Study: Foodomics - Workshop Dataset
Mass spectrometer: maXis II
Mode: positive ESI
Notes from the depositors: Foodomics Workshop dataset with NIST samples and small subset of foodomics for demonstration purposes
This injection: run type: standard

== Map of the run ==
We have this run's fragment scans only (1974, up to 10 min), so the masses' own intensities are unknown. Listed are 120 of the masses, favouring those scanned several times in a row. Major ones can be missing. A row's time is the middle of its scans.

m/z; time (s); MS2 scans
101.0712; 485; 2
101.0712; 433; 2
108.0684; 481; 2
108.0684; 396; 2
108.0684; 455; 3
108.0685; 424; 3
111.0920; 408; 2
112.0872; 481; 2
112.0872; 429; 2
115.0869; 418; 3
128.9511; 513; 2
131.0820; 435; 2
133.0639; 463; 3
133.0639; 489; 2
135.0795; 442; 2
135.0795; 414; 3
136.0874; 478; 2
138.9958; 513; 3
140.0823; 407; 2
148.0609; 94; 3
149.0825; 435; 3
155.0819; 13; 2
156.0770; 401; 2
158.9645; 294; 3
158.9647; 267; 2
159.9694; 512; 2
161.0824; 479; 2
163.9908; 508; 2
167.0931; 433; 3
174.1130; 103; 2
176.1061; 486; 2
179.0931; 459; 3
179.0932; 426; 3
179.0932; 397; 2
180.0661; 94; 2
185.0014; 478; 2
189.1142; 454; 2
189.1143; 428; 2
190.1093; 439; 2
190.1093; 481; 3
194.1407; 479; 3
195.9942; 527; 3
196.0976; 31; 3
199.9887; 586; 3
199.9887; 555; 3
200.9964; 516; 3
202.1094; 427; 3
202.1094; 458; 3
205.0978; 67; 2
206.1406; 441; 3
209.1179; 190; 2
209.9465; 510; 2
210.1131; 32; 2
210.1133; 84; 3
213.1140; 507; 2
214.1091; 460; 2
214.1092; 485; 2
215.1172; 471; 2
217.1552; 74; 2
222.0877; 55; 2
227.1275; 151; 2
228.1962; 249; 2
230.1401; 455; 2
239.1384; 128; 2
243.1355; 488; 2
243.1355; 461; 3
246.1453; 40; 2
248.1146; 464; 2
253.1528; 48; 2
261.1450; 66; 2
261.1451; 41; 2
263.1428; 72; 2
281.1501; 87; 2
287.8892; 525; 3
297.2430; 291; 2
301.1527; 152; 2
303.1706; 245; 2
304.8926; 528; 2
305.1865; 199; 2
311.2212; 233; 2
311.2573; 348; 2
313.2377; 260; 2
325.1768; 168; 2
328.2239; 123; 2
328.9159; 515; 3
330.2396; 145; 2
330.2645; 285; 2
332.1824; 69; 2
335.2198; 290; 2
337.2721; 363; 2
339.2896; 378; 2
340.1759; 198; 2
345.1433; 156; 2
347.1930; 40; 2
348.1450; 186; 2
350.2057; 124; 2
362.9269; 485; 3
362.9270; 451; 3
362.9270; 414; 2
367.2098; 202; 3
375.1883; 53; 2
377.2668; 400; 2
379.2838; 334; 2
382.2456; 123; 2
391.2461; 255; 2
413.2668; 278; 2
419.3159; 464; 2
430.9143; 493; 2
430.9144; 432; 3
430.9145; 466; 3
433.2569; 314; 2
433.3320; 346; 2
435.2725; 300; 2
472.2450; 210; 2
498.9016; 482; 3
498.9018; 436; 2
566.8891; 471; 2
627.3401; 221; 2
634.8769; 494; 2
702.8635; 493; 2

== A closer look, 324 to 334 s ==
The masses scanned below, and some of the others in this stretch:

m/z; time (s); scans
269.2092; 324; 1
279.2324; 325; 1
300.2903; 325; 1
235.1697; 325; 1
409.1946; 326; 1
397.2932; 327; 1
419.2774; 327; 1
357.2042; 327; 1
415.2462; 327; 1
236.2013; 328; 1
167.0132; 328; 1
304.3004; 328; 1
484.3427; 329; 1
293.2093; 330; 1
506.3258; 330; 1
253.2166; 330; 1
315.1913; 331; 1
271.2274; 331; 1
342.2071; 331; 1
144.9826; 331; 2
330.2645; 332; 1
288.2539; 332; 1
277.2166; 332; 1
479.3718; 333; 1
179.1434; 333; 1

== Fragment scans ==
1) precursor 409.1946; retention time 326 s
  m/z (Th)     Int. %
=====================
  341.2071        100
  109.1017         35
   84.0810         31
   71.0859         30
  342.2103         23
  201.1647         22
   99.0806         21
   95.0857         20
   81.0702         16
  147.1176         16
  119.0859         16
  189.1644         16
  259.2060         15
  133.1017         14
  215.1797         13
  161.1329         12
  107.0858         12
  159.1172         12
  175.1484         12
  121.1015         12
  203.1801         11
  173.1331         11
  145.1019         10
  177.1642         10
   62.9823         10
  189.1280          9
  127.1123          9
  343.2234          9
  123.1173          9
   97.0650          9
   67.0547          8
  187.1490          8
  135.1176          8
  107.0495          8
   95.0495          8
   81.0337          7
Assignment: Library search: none. No confident formula. Small ions: 173.1331 C13H17+, 161.1329 C12H17+, 159.1172 C12H15+, 147.1176 C11H15+, 145.1019 C11H13+, 135.1176 C10H15+, 133.1017 C10H13+, 127.1123 C8H15O+, 123.1173 C9H15+, 121.1015 C9H13+, 119.0859 C9H11+, 109.1017 C8H13+, 107.0858 C8H11+, 107.0495 C7H7O+, 99.0806 C6H11O+, 97.0650 C6H9O+, 95.0857 C7H11+, 95.0495 C6H7O+, 84.0810 C5H10N+, 81.0702 C6H9+, 81.0337 C5H5O+, 71.0859 C5H11+, 67.0547 C5H7+. Possible markers: 84.0810 (lysine or pipecolate immonium).

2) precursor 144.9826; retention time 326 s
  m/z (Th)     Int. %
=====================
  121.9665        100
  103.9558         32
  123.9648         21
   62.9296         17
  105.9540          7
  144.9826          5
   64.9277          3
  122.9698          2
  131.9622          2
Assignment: Likely inorganic or metal-containing ion. Estimated probability 0.80.

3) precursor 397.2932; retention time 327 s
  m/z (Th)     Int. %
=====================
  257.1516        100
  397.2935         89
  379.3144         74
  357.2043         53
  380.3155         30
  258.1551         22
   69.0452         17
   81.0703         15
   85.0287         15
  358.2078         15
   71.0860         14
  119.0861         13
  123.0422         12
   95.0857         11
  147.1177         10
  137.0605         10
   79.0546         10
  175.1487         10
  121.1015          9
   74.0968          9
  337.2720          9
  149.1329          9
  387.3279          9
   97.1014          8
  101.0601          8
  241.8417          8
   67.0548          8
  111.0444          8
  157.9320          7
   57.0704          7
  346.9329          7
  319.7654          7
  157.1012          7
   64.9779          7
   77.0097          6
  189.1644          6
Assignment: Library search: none. No confident formula. Small ions: 157.1012 C12H13+, 149.1329 C11H17+, 147.1177 C11H15+, 137.0605 C8H9O2+, 121.1015 C9H13+, 119.0861 C9H11+, 111.0444 C6H7O2+, 101.0601 C5H9O2+, 97.1014 C7H13+, 95.0857 C7H11+, 85.0287 C4H5O2+, 81.0703 C6H9+, 79.0546 C6H7+, 74.0968 C4H12N+, 71.0860 C5H11+, 69.0452 C3H5N2+, 67.0548 C5H7+, 57.0704 C4H9+.

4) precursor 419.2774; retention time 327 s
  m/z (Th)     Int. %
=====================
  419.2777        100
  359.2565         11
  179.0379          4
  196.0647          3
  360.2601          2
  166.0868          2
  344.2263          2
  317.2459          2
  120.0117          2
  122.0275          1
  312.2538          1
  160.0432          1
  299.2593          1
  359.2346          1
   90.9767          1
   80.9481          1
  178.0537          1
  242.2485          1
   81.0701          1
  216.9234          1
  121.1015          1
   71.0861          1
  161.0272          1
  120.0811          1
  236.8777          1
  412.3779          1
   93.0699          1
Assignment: Ion C23H40NaO5+, likely [M+Na]+ of C23H40O5; structure open.

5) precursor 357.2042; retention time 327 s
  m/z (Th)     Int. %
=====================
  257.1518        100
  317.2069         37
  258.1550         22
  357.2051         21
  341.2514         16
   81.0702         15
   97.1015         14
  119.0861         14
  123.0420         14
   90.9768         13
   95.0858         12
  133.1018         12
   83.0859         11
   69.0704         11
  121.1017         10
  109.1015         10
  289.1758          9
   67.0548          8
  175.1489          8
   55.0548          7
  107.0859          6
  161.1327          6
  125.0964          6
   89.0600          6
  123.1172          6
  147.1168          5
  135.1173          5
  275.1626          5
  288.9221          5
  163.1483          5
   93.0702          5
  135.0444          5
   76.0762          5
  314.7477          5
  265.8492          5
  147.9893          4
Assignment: Ion C20H30NaO4+, likely [M+Na]+ of C20H30O4; structure open. Estimated probability 0.94.
Structure candidates for C20H30O4 [M+Na]+, most likely first:
CC=C(C)C(=O)OC1C=C(C(=O)O)CCC=C(C)CCCC1(C)C: 0.23
Lapidine, CC=C(C)C(=O)OC1CC(C)=CC(=O)C2(C)CCC(O)(C(C)C)C12: 0.08
other: 0.69
Peak formulas, by exact mass:
357.2051 C20H30NaO4+ (precursor)
275.1626 C15H24NaO3+
257.1518 C15H22NaO2+
175.1489 C13H19+
163.1483 C12H19+
161.1327 C12H17+
147.1168 C11H15+
135.1173 C10H15+
135.0444 C8H7O2+
133.1018 C10H13+
125.0964 C8H13O+
123.1172 C9H15+
123.0420 C5H8NaO2+
121.1017 C9H13+
119.0861 C9H11+
109.1015 C8H13+
107.0859 C8H11+
97.1015 C7H13+
95.0858 C7H11+
93.0702 C7H9+
83.0859 C6H11+
81.0702 C6H9+
69.0704 C5H9+
67.0548 C5H7+
55.0548 C4H7+

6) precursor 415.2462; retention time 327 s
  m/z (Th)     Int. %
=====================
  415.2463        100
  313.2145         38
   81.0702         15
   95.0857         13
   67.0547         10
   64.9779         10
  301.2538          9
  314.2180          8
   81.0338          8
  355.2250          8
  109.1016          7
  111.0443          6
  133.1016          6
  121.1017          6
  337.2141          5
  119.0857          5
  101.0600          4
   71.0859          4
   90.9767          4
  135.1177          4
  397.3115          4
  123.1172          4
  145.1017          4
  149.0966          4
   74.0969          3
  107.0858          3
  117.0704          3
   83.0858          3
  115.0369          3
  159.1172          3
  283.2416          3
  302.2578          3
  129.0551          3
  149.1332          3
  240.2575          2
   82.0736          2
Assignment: Ion C23H36NaO5+, likely [M+Na]+ of C23H36O5; structure open. Estimated probability 0.76.
Peak formulas, by exact mass:
415.2463 C23H36NaO5+ (precursor)
355.2250 C21H32NaO3+
337.2141 C21H30NaO2+
313.2145 C19H30NaO2+
301.2538 C21H33O+
159.1172 C12H15+
149.1332 C11H17+
149.0966 C10H13O+
145.1017 C11H13+
135.1177 C10H15+
133.1016 C10H13+
129.0551 C6H9O3+
123.1172 C9H15+
121.1017 C9H13+
119.0857 C9H11+
117.0704 C9H9+
115.0369 C3H8NaO3+
111.0443 C6H7O2+
109.1016 C8H13+
107.0858 C8H11+
101.0600 C5H9O2+
95.0857 C7H11+
83.0858 C6H11+
81.0702 C6H9+
81.0338 C5H5O+
71.0859 C5H11+
67.0547 C5H7+

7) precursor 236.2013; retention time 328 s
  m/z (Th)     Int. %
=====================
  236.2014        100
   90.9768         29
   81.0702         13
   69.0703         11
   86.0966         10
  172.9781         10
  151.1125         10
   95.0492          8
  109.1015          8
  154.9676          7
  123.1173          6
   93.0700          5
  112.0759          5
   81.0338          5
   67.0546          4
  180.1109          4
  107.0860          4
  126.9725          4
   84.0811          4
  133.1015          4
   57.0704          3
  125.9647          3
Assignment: Ion formula C15H26NO+; adduct and structure open. Estimated probability 0.97.
Peak formulas, by exact mass:
236.2014 C15H26NO+ (precursor)
151.1125 C10H15O+
133.1015 C10H13+
123.1173 C9H15+
112.0759 C6H10NO+
109.1015 C8H13+
107.0860 C8H11+
95.0492 C6H7O+
93.0700 C7H9+
86.0966 C5H12N+
84.0811 C5H10N+
81.0702 C6H9+
81.0338 C5H5O+
69.0703 C5H9+
67.0546 C5H7+
57.0704 C4H9+

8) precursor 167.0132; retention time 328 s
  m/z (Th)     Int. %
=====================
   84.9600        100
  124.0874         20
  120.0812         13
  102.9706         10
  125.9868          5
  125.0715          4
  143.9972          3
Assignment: Reads as calcium adduct ion (CaC5H7N2O2+). Estimated probability 0.89.

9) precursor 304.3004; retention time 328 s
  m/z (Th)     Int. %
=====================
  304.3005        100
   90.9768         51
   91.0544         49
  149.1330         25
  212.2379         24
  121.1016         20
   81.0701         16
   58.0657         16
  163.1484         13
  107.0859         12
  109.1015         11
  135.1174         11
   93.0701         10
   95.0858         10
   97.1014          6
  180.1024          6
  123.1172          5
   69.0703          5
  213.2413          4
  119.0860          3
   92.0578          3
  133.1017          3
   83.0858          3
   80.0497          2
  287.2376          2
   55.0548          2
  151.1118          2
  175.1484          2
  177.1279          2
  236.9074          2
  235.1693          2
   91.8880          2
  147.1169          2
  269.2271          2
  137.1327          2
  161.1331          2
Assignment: Likely Benzododecinium, CCCCCCCCCCCC[N+](C)(C)Cc1ccccc1 or a close isomer (C21H38N, [M]+). Estimated probability 0.83.
Peak formulas, by exact mass:
304.3005 C21H38N+ (precursor)
212.2379 C14H30N+
175.1484 C13H19+
163.1484 C12H19+
149.1330 C11H17+
135.1174 C10H15+
133.1017 C10H13+
123.1172 C9H15+
121.1016 C9H13+
119.0860 C9H11+
109.1015 C8H13+
107.0859 C8H11+
97.1014 C7H13+
95.0858 C7H11+
93.0701 C7H9+
91.0544 C7H7+
83.0858 C6H11+
81.0701 C6H9+
80.0497 C5H6N+
69.0703 C5H9+
58.0657 C3H8N+
55.0548 C4H7+

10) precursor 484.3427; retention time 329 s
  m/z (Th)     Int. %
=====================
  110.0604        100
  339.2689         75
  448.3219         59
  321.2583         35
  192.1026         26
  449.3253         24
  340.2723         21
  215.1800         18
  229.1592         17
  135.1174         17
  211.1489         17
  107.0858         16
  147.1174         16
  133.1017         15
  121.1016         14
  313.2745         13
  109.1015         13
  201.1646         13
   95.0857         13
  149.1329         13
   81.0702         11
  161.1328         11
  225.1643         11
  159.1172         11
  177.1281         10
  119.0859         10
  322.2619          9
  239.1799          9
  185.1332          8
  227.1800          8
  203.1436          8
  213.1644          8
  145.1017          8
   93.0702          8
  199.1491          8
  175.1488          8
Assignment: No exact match. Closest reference: Phe-DCA, CC(CCC(=O)NC(Cc1ccccc1)C(=O)O)C1CCC2C3CCC4CC(O)CCC4(C)C3CC(O)C12C ([M+H]+ 540.3684), shifted by -56.0262 (-C3H4O). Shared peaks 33, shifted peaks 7. Formula C30H45NO4, [M+H]+. Treat the relationship as a lead only.
Peak formulas, by exact mass:
448.3219 C30H42NO2+
339.2689 C24H35O+
321.2583 C24H33+
239.1799 C18H23+
229.1592 C16H21O+
227.1800 C17H23+
225.1643 C17H21+
215.1800 C16H23+
213.1644 C16H21+
211.1489 C16H19+
203.1436 C14H19O+
201.1646 C15H21+
199.1491 C15H19+
192.1026 C11H14NO2+
185.1332 C14H17+
177.1281 C12H17O+
175.1488 C13H19+
161.1328 C12H17+
159.1172 C12H15+
149.1329 C11H17+
147.1174 C11H15+
145.1017 C11H13+
135.1174 C10H15+
133.1017 C10H13+
121.1016 C9H13+
119.0859 C9H11+
110.0604 C6H8NO+
109.1015 C8H13+
107.0858 C8H11+
95.0857 C7H11+
93.0702 C7H9+
81.0702 C6H9+

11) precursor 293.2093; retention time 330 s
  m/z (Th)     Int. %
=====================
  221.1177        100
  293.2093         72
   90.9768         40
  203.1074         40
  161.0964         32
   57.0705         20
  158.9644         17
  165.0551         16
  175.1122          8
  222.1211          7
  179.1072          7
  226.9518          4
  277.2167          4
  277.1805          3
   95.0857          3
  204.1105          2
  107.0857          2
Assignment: Ion formula C16H30NaO3+; adduct and structure open. Another ion of the same compound would help confirm this. Some main peaks are unassigned, so the spectrum may be mixed.

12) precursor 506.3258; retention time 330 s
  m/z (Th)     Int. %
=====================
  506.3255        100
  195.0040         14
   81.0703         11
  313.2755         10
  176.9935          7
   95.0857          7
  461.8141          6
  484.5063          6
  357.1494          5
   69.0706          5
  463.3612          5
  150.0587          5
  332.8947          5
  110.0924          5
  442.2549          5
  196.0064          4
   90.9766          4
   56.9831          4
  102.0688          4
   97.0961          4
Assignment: Appears at about the same time as scan 10, and the two masses fit one molecule, C30H45NO4, as [M+H]+ there and [M+Na]+ here. That would make the ion C30H45NNaO4+.

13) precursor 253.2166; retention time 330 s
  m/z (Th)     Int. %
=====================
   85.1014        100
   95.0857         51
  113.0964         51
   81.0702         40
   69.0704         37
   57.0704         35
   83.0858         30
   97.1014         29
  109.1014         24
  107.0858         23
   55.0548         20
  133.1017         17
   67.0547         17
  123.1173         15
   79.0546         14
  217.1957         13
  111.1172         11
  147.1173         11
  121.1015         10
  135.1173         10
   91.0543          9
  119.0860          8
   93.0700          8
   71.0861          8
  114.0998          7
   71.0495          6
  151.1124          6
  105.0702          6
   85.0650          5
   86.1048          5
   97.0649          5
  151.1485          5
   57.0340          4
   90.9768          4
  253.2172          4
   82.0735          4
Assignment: Tentatively 10-keto palmitic acid, CCCCCCC(=O)CCCCCCCCC(=O)O (C16H30O3, [M+H-H2O]+). Estimated probability 0.58. Likely class: Fatty Acyls.
Structure candidates for C16H30O3 [M+H-H2O]+, most likely first:
10-keto palmitic acid, CCCCCCC(=O)CCCCCCCCC(=O)O: 0.58
other: 0.42
Peak formulas, by exact mass:
253.2172 C16H29O2+ (precursor)
217.1957 C16H25+
151.1485 C11H19+
151.1124 C10H15O+
135.1173 C10H15+
133.1017 C10H13+
123.1173 C9H15+
121.1015 C9H13+
119.0860 C9H11+
113.0964 C7H13O+
111.1172 C8H15+
109.1014 C8H13+
107.0858 C8H11+
105.0702 C8H9+
97.1014 C7H13+
97.0649 C6H9O+
95.0857 C7H11+
93.0700 C7H9+
91.0543 C7H7+
85.1014 C6H13+
85.0650 C5H9O+
83.0858 C6H11+
81.0702 C6H9+
79.0546 C6H7+
71.0861 C5H11+
71.0495 C4H7O+
69.0704 C5H9+
67.0547 C5H7+
57.0704 C4H9+
57.0340 C3H5O+
55.0548 C4H7+

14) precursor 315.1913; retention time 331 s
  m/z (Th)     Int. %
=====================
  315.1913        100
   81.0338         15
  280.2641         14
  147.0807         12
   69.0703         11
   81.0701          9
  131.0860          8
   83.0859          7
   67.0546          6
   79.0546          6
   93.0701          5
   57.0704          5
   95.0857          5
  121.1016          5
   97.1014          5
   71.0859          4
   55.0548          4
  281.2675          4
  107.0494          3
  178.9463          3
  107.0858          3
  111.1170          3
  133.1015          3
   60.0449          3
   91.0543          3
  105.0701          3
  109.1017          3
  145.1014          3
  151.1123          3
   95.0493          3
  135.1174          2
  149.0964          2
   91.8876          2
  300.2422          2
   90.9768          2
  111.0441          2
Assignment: Ion formula probably C15H27N2O5+. This spectrum alone may not be enough to confirm it. Estimated probability 0.71.
Peak formulas, by exact mass:
315.1913 C15H27N2O5+ (precursor)
151.1123 C10H15O+
149.0964 C10H13O+
147.0807 C10H11O+
145.1014 C11H13+
135.1174 C10H15+
133.1015 C10H13+
131.0860 C10H11+
121.1016 C9H13+
111.1170 C8H15+
111.0441 C6H7O2+
109.1017 C8H13+
107.0858 C8H11+
107.0494 C7H7O+
105.0701 C8H9+
97.1014 C7H13+
95.0857 C7H11+
95.0493 C6H7O+
93.0701 C7H9+
91.0543 C7H7+
83.0859 C6H11+
81.0701 C6H9+
81.0338 C5H5O+
79.0546 C6H7+
71.0859 C5H11+
69.0703 C5H9+
67.0546 C5H7+
60.0449 C2H6NO+
57.0704 C4H9+
55.0548 C4H7+

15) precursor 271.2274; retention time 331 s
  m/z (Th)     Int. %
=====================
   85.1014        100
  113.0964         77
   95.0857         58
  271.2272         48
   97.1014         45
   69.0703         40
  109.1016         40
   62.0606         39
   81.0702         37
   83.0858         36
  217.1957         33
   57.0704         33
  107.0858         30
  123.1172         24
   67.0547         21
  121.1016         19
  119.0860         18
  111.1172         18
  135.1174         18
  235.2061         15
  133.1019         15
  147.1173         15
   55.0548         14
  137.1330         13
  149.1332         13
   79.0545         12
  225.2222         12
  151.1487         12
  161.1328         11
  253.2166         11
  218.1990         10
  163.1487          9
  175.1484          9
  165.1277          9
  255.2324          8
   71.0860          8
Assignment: Comes out with scan 13, and together they fit one molecule, C16H30O3, as [M+H-H2O]+ there and [M+H]+ here. So this ion is probably C16H31O3+.
Peak formulas, by exact mass:
271.2272 C16H31O3+ (precursor)
253.2166 C16H29O2+
235.2061 C16H27O+
225.2222 C15H29O+
217.1957 C16H25+
175.1484 C13H19+
151.1487 C11H19+
149.1332 C11H17+
147.1173 C11H15+
137.1330 C10H17+
135.1174 C10H15+
133.1019 C10H13+
123.1172 C9H15+
121.1016 C9H13+
119.0860 C9H11+
113.0964 C7H13O+
111.1172 C8H15+
109.1016 C8H13+
107.0858 C8H11+
97.1014 C7H13+
95.0857 C7H11+
85.1014 C6H13+
83.0858 C6H11+
81.0702 C6H9+
79.0545 C6H7+
71.0860 C5H11+
69.0703 C5H9+
67.0547 C5H7+
57.0704 C4H9+
55.0548 C4H7+

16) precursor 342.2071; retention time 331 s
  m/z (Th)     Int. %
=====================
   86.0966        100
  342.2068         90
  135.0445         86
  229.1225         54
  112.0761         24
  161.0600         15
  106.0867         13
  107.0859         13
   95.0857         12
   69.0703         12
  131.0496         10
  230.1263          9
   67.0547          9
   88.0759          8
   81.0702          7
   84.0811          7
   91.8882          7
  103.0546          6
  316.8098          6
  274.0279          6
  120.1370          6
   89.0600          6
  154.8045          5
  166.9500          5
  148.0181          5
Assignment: Level 3: C21H27NO3 | [M+H]+ | Pipernonaline or isomer | O=C(C=CCCCCC=Cc1ccc2c(c1)OCO2)N1CCCCC1.
Peak formulas, by exact mass:
342.2068 C21H28NO3+ (precursor)
229.1225 C15H17O2+
161.0600 C10H9O2+
135.0445 C8H7O2+
131.0496 C9H7O+
112.0761 C6H10NO+
107.0859 C8H11+
86.0966 C5H12N+
84.0811 C5H10N+
81.0702 C6H9+
69.0703 C5H9+
67.0547 C5H7+

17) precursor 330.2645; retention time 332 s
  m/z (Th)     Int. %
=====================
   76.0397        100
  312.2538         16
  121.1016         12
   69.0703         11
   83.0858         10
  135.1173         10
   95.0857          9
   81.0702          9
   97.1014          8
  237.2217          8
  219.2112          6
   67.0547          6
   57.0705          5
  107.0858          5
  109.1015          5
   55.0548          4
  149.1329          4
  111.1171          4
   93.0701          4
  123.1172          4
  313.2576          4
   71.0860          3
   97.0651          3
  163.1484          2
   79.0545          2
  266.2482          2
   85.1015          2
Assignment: [M+H]+ of 3-hydroxyhexadecanoyl glycine (C18H35NO4); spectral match. CCCCCCCCCCCCCC(O)CC(=O)NCC(=O)O Branching and double-bond position are not determined by this spectrum.
Peak formulas, by exact mass:
312.2538 C18H34NO3+
266.2482 C17H32NO+
237.2217 C16H29O+
219.2112 C16H27+
163.1484 C12H19+
149.1329 C11H17+
135.1173 C10H15+
123.1172 C9H15+
121.1016 C9H13+
111.1171 C8H15+
109.1015 C8H13+
107.0858 C8H11+
97.1014 C7H13+
97.0651 C6H9O+
95.0857 C7H11+
93.0701 C7H9+
85.1015 C6H13+
83.0858 C6H11+
81.0702 C6H9+
79.0545 C6H7+
76.0397 C2H6NO2+
71.0860 C5H11+
69.0703 C5H9+
67.0547 C5H7+
57.0705 C4H9+
55.0548 C4H7+

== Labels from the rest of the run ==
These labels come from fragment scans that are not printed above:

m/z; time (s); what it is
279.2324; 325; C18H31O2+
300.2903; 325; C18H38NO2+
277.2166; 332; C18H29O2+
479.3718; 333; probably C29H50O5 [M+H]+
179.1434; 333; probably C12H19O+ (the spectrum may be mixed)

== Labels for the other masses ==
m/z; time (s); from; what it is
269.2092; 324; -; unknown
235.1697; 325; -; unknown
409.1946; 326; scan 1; unknown
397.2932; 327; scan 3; unknown
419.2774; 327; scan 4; probably C23H40O5 [M+Na]+
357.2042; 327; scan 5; probably C20H30O4 [M+Na]+
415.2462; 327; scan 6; probably C23H36O5 [M+Na]+
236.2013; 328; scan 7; C15H26NO+
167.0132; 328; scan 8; probably a calcium adduct ion
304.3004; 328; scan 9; likely Benzododecinium or an isomer, C21H38N [M]+, usually a lab contaminant
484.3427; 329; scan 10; probably C30H45NO4 [M+H]+
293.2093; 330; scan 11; probably C16H30NaO3+ (the spectrum may be mixed)
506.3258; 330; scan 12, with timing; probably [M+Na]+ of the molecule that gives 484.3427 (C30H45NO4)
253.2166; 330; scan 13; tentatively 10-keto palmitic acid, C16H30O3 [M+H-H2O]+
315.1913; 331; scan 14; tentatively C15H27N2O5+
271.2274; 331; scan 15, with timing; probably [M+H]+ of the molecule that gives 253.2166 (tentatively 10-keto palmitic acid)
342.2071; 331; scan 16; tentatively Pipernonaline or an isomer, C21H27NO3 [M+H]+
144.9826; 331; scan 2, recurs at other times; probably an inorganic or metal-containing ion (perhaps background, or a peak's tail)
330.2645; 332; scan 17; putatively 3-hydroxyhexadecanoyl glycine or an isomer, C18H35NO4 [M+H]+
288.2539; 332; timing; probably [M+NH4]+ of the molecule that gives 253.2166 (tentatively 10-keto palmitic acid)

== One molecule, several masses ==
- At 329 s, 2 masses probably come from one molecule, C30H45NO4: 484.3427 [M+H]+ and 506.3258 [M+Na]+.
- At 330 s, 3 masses probably come from one molecule, tentatively 10-keto palmitic acid (C16H30O3): 253.2166 [M+H-H2O]+, 271.2274 [M+H]+ and 288.2539 [M+NH4]+.